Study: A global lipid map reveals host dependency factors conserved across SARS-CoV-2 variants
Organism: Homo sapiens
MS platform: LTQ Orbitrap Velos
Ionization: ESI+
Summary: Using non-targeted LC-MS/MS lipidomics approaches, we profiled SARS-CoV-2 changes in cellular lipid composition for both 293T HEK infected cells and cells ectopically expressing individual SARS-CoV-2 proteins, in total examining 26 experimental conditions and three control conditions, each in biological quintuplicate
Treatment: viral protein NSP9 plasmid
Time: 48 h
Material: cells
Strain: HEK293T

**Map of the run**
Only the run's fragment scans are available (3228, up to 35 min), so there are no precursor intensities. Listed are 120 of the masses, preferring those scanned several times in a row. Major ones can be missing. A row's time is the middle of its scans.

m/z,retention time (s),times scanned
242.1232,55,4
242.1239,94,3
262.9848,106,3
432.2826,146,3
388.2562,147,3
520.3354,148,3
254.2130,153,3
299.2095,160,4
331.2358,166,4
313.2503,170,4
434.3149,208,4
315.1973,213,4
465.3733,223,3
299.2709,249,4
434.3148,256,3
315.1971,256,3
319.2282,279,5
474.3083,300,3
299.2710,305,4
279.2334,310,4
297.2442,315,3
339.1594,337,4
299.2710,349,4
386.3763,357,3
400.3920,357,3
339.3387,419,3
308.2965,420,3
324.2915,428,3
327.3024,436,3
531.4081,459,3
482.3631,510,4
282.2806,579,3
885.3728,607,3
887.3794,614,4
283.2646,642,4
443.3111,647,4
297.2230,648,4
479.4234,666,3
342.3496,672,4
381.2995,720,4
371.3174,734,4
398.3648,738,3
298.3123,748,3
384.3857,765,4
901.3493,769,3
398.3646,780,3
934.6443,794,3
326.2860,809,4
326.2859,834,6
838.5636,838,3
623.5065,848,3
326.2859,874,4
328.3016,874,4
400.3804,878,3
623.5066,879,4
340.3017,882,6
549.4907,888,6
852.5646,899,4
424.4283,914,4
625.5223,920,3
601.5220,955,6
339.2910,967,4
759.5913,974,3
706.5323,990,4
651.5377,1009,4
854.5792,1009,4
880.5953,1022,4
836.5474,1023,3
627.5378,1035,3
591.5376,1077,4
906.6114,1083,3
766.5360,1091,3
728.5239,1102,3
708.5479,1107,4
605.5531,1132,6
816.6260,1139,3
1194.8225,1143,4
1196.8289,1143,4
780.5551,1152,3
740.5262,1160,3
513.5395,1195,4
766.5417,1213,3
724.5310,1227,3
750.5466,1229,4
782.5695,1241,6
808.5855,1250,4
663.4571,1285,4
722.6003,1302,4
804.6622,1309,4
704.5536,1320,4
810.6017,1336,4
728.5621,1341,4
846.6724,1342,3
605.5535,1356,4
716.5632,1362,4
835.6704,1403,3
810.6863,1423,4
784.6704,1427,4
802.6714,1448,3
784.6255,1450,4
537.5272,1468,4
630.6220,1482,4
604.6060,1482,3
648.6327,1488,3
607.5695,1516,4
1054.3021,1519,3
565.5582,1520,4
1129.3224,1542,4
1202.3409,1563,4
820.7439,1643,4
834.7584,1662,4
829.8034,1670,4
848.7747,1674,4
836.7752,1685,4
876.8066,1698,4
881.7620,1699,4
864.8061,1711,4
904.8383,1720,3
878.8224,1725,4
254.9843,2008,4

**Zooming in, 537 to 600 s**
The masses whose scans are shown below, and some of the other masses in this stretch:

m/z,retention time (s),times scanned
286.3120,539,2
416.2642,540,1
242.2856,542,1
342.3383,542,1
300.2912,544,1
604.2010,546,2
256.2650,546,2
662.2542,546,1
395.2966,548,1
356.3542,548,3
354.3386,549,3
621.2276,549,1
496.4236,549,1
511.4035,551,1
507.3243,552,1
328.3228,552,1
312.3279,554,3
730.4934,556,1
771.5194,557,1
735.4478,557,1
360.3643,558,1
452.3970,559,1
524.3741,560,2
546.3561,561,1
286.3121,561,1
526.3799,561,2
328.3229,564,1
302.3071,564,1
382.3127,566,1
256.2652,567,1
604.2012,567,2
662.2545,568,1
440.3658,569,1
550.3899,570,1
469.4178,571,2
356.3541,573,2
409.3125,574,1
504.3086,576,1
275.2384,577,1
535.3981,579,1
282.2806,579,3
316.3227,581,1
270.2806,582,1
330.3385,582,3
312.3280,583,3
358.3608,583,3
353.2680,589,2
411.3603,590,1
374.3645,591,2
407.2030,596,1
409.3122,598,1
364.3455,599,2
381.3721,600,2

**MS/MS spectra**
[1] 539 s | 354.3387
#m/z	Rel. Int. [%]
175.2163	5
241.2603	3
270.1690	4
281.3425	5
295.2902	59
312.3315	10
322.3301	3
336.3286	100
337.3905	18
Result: Composition C22H44NO2+; not identified further. Confidence 0.97.
Peak formulas, by exact mass:
  m/z 336.3286 C22H42NO+ loss of H2O

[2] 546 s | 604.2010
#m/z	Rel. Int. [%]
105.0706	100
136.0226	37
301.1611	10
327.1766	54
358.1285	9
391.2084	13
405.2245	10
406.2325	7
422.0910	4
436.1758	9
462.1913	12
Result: Fragments with one fitting formula: 105.0706 C8H9+. Formula candidates: C31H35NNaO8S+ 0.27.

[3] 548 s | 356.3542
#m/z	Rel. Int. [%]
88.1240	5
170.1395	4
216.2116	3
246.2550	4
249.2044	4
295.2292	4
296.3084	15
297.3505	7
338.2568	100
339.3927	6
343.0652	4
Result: Composition C22H46NO2+; not identified further. Some main peaks are unassigned, so the spectrum may be mixed.

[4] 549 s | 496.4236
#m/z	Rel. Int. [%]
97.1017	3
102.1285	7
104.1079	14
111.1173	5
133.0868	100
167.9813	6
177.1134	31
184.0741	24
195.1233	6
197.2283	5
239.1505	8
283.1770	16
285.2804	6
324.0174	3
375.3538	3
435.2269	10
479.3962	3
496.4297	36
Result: C26H58NO7+; most likely C26H54O7 as [M+NH4]+. No structure assigned. Confidence 0.91.
Peak formulas, by exact mass:
  m/z 111.1173 C8H15+
  m/z 195.1233 C8H19O5+
  m/z 197.2283 C14H29+
  m/z 239.1505 C10H23O6+
  m/z 283.1770 C12H27O7+
Structure candidates for C26H54O7 [M+NH4]+, most likely first:
  0.41 3,6,9,12,15,18-Hexaoxadotriacontan-1-ol, CCCCCCCCCCCCCCOCCOCCOCCOCCOCCOCCO
  0.07 CCCCCCCCCCCCC(C)OCCOCCOCCOCCOCCOCCO (in silico)
  0.52 none of these

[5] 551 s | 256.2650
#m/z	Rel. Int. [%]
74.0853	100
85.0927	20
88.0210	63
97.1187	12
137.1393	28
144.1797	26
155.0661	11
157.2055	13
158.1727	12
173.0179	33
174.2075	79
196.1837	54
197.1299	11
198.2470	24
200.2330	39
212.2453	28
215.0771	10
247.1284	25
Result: Best ion formula, uncertain: C16H34NO+. This scan alone may not settle the call. Some main peaks are unassigned, so the spectrum may be mixed.

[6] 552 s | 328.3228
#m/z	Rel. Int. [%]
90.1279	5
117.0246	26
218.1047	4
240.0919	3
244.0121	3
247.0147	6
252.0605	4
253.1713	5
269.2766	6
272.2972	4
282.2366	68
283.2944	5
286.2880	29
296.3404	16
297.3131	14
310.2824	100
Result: Best ion formula, uncertain: C20H42NO2+. Some main peaks are unassigned, so the spectrum may be mixed.

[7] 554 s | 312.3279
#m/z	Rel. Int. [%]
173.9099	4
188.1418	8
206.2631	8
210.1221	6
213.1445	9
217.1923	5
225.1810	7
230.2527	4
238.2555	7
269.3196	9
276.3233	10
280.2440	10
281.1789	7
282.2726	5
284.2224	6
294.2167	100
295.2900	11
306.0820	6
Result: Best ion formula, uncertain: C20H42NO+. This scan alone may not settle the call. Some main peaks are unassigned, so the spectrum may be mixed.

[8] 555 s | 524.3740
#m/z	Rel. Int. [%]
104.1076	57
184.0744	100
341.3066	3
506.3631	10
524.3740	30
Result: Lipid: LPC 18:0 (C26H54NO7P, [M+H]+).
Peak formulas, by exact mass:
  m/z 104.1076 C5H14NO+
  m/z 184.0744 C5H15NO4P+
  m/z 506.3631 C26H53NO6P+ loss of H2O
  m/z 524.3740 precursor

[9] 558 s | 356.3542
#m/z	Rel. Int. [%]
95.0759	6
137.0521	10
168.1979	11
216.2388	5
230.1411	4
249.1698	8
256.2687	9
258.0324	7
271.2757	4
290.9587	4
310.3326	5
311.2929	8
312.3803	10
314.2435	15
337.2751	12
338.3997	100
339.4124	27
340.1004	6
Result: Best ion formula, uncertain: C22H46NO2+. Some main peaks are unassigned, so the spectrum may be mixed.

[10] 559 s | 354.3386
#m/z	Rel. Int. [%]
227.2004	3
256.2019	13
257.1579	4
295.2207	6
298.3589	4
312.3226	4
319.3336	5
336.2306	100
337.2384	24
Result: Best ion formula, uncertain: C22H44NO2+. Some main peaks are unassigned, so the spectrum may be mixed.

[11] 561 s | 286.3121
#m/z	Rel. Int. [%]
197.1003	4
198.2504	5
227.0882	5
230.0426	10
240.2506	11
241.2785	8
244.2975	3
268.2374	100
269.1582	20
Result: Best ion formula, uncertain: C18H40NO+. This scan alone may not settle the call. Some main peaks are unassigned, so the spectrum may be mixed.

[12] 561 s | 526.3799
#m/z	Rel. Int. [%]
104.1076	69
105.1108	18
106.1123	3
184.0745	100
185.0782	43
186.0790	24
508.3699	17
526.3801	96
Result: Composition C26H55NO7P+; not identified further. Confidence 0.95. Class: Glycerophospholipids. What was isolated is the M+2 isotope of that ion.

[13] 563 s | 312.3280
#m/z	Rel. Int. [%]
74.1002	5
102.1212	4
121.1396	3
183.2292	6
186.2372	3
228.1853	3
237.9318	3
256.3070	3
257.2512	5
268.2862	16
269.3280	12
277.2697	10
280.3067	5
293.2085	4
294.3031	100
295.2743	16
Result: Best ion formula, uncertain: C20H42NO+. This scan alone may not settle the call. Some main peaks are unassigned, so the spectrum may be mixed.

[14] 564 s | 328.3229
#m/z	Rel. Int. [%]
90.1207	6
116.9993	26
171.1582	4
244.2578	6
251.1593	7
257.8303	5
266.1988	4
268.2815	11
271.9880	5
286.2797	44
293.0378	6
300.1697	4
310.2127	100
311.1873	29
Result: Best ion formula, uncertain: C20H42NO2+. Some main peaks are unassigned, so the spectrum may be mixed.

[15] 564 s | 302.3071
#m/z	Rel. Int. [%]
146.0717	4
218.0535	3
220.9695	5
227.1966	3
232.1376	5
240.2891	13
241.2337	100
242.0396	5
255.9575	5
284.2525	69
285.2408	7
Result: Best ion formula, uncertain: C18H40NO2+. Some main peaks are unassigned, so the spectrum may be mixed.

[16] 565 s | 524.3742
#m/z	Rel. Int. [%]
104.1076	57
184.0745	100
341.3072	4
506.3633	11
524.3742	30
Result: Lipid: LPC 18:0 (C26H54NO7P, [M+H]+). The spectrum gives chain length, not branching or attachment site.
Peak formulas, by exact mass:
  m/z 104.1076 C5H14NO+
  m/z 184.0745 C5H15NO4P+
  m/z 506.3633 C26H53NO6P+ loss of H2O
  m/z 524.3742 precursor

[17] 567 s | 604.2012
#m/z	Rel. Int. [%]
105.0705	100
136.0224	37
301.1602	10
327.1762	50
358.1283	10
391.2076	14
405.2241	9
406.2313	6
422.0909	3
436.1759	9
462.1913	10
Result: Fragments with one fitting formula: 105.0705 C8H9+. Formula candidates: C31H35NNaO8S+ 0.16.

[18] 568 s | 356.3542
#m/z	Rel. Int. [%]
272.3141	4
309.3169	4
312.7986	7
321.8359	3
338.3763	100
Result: Composition C22H46NO2+; not identified further. Some main peaks are unassigned, so the spectrum may be mixed.

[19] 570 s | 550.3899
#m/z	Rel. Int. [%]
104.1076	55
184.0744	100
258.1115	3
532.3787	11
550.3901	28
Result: LPC 20:1, C28H56NO7P, [M+H]+; lysophosphatidylcholine by its class-specific fragments. Double-bond position and branching are not determined.
Peak formulas, by exact mass:
  m/z 104.1076 C5H14NO+
  m/z 184.0744 C5H15NO4P+
  m/z 532.3787 C28H55NO6P+ loss of H2O
  m/z 550.3901 precursor

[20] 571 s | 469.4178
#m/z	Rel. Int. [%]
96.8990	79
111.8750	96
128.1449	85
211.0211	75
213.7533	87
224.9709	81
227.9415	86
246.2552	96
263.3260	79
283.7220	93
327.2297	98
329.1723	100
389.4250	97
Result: Composition C31H53N2O+; not identified further. This scan alone may not settle the call.

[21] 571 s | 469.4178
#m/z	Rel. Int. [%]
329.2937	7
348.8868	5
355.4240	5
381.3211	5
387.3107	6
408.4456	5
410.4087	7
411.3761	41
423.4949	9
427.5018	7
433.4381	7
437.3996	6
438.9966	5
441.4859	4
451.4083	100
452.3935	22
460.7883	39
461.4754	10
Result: Composition C31H53N2O+; not identified further. Confidence 0.97.
Peak formulas, by exact mass:
  m/z 411.3761 C28H47N2+ loss of C3H6O
  m/z 451.4083 C31H51N2+ loss of H2O
Structure candidates for C31H52N2O [M+H]+, most likely first:
  0.14 CC(C)CCCC(C)CCCC(C)CCCC(C)(O)C#CCN1CCCCC1c1cccnc1
  0.86 none of these

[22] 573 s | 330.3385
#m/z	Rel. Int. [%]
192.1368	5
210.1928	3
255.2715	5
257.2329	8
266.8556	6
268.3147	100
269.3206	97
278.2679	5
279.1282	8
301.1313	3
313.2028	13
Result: Composition C20H44NO2+; not identified further.

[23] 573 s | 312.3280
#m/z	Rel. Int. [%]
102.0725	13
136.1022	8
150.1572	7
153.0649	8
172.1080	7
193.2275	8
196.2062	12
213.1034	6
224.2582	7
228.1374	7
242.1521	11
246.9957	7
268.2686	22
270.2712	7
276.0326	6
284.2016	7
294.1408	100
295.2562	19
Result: Best ion formula, uncertain: C20H42NO+. This scan alone may not settle the call. Some main peaks are unassigned, so the spectrum may be mixed.

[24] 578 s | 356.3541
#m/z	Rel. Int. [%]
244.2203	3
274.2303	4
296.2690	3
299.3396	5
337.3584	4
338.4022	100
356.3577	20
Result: Best ion formula, uncertain: C22H46NO2+. Some main peaks are unassigned, so the spectrum may be mixed.

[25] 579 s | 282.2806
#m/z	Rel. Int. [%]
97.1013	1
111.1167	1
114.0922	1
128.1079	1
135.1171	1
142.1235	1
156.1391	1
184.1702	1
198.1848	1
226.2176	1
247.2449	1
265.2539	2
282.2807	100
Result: Tentatively the lipid FA 18:1 amide (C18H35NO, [M+H]+). Confidence 0.58.
Peak formulas, by exact mass:
  m/z 97.1013 C7H13+
  m/z 111.1167 C8H15+
  m/z 114.0922 C6H12NO+
  m/z 128.1079 C7H14NO+
  m/z 135.1171 C10H15+
  m/z 142.1235 C8H16NO+
  m/z 156.1391 C9H18NO+
  m/z 184.1702 C11H22NO+ loss of C7H14
  m/z 226.2176 C14H28NO+ loss of C4H8
  m/z 265.2539 C18H33O+ loss of NH3
  m/z 282.2807 precursor

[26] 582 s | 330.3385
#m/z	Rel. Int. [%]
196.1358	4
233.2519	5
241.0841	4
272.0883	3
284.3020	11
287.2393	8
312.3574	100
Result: Best ion formula, uncertain: C20H44NO2+. Some main peaks are unassigned, so the spectrum may be mixed.

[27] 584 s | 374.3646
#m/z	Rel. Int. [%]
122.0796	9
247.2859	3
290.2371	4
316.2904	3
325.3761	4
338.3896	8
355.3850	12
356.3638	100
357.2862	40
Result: Best ion formula, uncertain: C22H48NO3+. Some main peaks are unassigned, so the spectrum may be mixed.

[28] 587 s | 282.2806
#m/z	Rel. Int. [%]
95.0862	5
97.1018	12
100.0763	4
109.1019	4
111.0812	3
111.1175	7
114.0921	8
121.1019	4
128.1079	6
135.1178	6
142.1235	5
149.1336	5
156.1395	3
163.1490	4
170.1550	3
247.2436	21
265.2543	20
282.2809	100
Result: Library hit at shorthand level: FA 18:1 amide | C18H35NO | [M+H]+. (fatty acid amide).
Peak formulas, by exact mass:
  m/z 95.0862 C7H11+
  m/z 97.1018 C7H13+
  m/z 100.0763 C5H10NO+
  m/z 109.1019 C8H13+
  m/z 111.0812 C7H11O+
  m/z 111.1175 C8H15+
  m/z 114.0921 C6H12NO+
  m/z 121.1019 C9H13+
  m/z 128.1079 C7H14NO+
  m/z 135.1178 C10H15+
  m/z 142.1235 C8H16NO+
  m/z 149.1336 C11H17+
  m/z 156.1395 C9H18NO+
  m/z 170.1550 C10H20NO+
  m/z 247.2436 C18H31+ loss of H2O + NH3
  m/z 265.2543 C18H33O+ loss of NH3
  m/z 282.2809 precursor

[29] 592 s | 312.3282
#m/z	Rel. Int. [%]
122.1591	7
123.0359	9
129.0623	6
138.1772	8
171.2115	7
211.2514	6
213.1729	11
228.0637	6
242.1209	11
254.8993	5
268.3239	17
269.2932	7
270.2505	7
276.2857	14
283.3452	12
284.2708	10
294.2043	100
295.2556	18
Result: Best ion formula, uncertain: C20H42NO+. This scan alone may not settle the call. Some main peaks are unassigned, so the spectrum may be mixed.

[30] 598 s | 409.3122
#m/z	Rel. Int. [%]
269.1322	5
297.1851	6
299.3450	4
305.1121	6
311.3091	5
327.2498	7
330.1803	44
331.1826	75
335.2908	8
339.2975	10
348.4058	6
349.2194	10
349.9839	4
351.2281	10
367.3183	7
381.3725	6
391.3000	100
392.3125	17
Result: Best ion formula, uncertain: C28H41O2+. Some main peaks are unassigned, so the spectrum may be mixed.

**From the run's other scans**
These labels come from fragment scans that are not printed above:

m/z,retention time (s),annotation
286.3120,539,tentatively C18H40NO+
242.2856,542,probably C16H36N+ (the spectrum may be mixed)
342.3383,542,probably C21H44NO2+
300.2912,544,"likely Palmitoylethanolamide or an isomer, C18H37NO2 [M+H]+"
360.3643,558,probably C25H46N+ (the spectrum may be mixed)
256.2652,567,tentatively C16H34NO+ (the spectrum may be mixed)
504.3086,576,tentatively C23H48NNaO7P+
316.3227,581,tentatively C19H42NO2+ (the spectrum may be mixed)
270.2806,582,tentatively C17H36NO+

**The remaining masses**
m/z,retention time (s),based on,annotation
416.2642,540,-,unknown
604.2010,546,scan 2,unknown
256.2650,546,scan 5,tentatively C16H34NO+ (the spectrum may be mixed)
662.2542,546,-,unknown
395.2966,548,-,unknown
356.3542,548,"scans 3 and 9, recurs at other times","probably C22H46NO2+ (the spectrum may be mixed) (perhaps background, or a peak's tail)"
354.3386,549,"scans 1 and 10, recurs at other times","C22H44NO2+ (perhaps background, or a peak's tail)"
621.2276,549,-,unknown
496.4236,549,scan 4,probably C26H54O7 [M+NH4]+
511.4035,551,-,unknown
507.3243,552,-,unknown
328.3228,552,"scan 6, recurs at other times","tentatively C20H42NO2+ (the spectrum may be mixed) (perhaps background, or a peak's tail)"
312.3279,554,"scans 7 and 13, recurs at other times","tentatively C20H42NO+ (the spectrum may be mixed) (perhaps background, or a peak's tail)"
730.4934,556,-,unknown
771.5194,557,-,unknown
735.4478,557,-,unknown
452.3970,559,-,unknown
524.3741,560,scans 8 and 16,"LPC 18:0, C26H54NO7P [M+H]+"
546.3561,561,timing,probably [M+Na]+ of the molecule that gives 524.3741 (LPC 18:0)
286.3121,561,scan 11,tentatively C18H40NO+ (the spectrum may be mixed)
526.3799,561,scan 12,perhaps an isotope peak of C26H55NO7P+
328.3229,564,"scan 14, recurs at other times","tentatively C20H42NO2+ (the spectrum may be mixed) (perhaps background, or a peak's tail)"
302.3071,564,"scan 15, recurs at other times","tentatively C18H40NO2+ (the spectrum may be mixed) (perhaps background, or a peak's tail)"
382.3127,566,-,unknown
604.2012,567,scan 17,unknown
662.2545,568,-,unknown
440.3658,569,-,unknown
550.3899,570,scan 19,"LPC 20:1, C28H56NO7P [M+H]+"
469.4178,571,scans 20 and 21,probably C31H53N2O+
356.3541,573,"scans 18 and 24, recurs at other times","probably C22H46NO2+ (the spectrum may be mixed) (perhaps background, or a peak's tail)"
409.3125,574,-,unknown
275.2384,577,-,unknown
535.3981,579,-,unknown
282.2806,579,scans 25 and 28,"putatively FA 18:1 amide, C18H35NO [M+H]+, usually a lab contaminant"
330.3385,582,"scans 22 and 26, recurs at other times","probably C20H44NO2+ (perhaps background, or a peak's tail)"
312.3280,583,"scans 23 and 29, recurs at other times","tentatively C20H42NO+ (the spectrum may be mixed) (perhaps background, or a peak's tail)"
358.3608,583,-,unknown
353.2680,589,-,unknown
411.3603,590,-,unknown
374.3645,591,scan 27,tentatively C22H48NO3+ (the spectrum may be mixed)
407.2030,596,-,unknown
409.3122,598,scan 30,tentatively C28H41O2+ (the spectrum may be mixed)
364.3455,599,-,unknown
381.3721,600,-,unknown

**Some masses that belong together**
- At 560 s, 2 masses probably come from one molecule, LPC 18:0 (C26H54NO7P): 524.3741 [M+H]+ and 546.3561 [M+Na]+.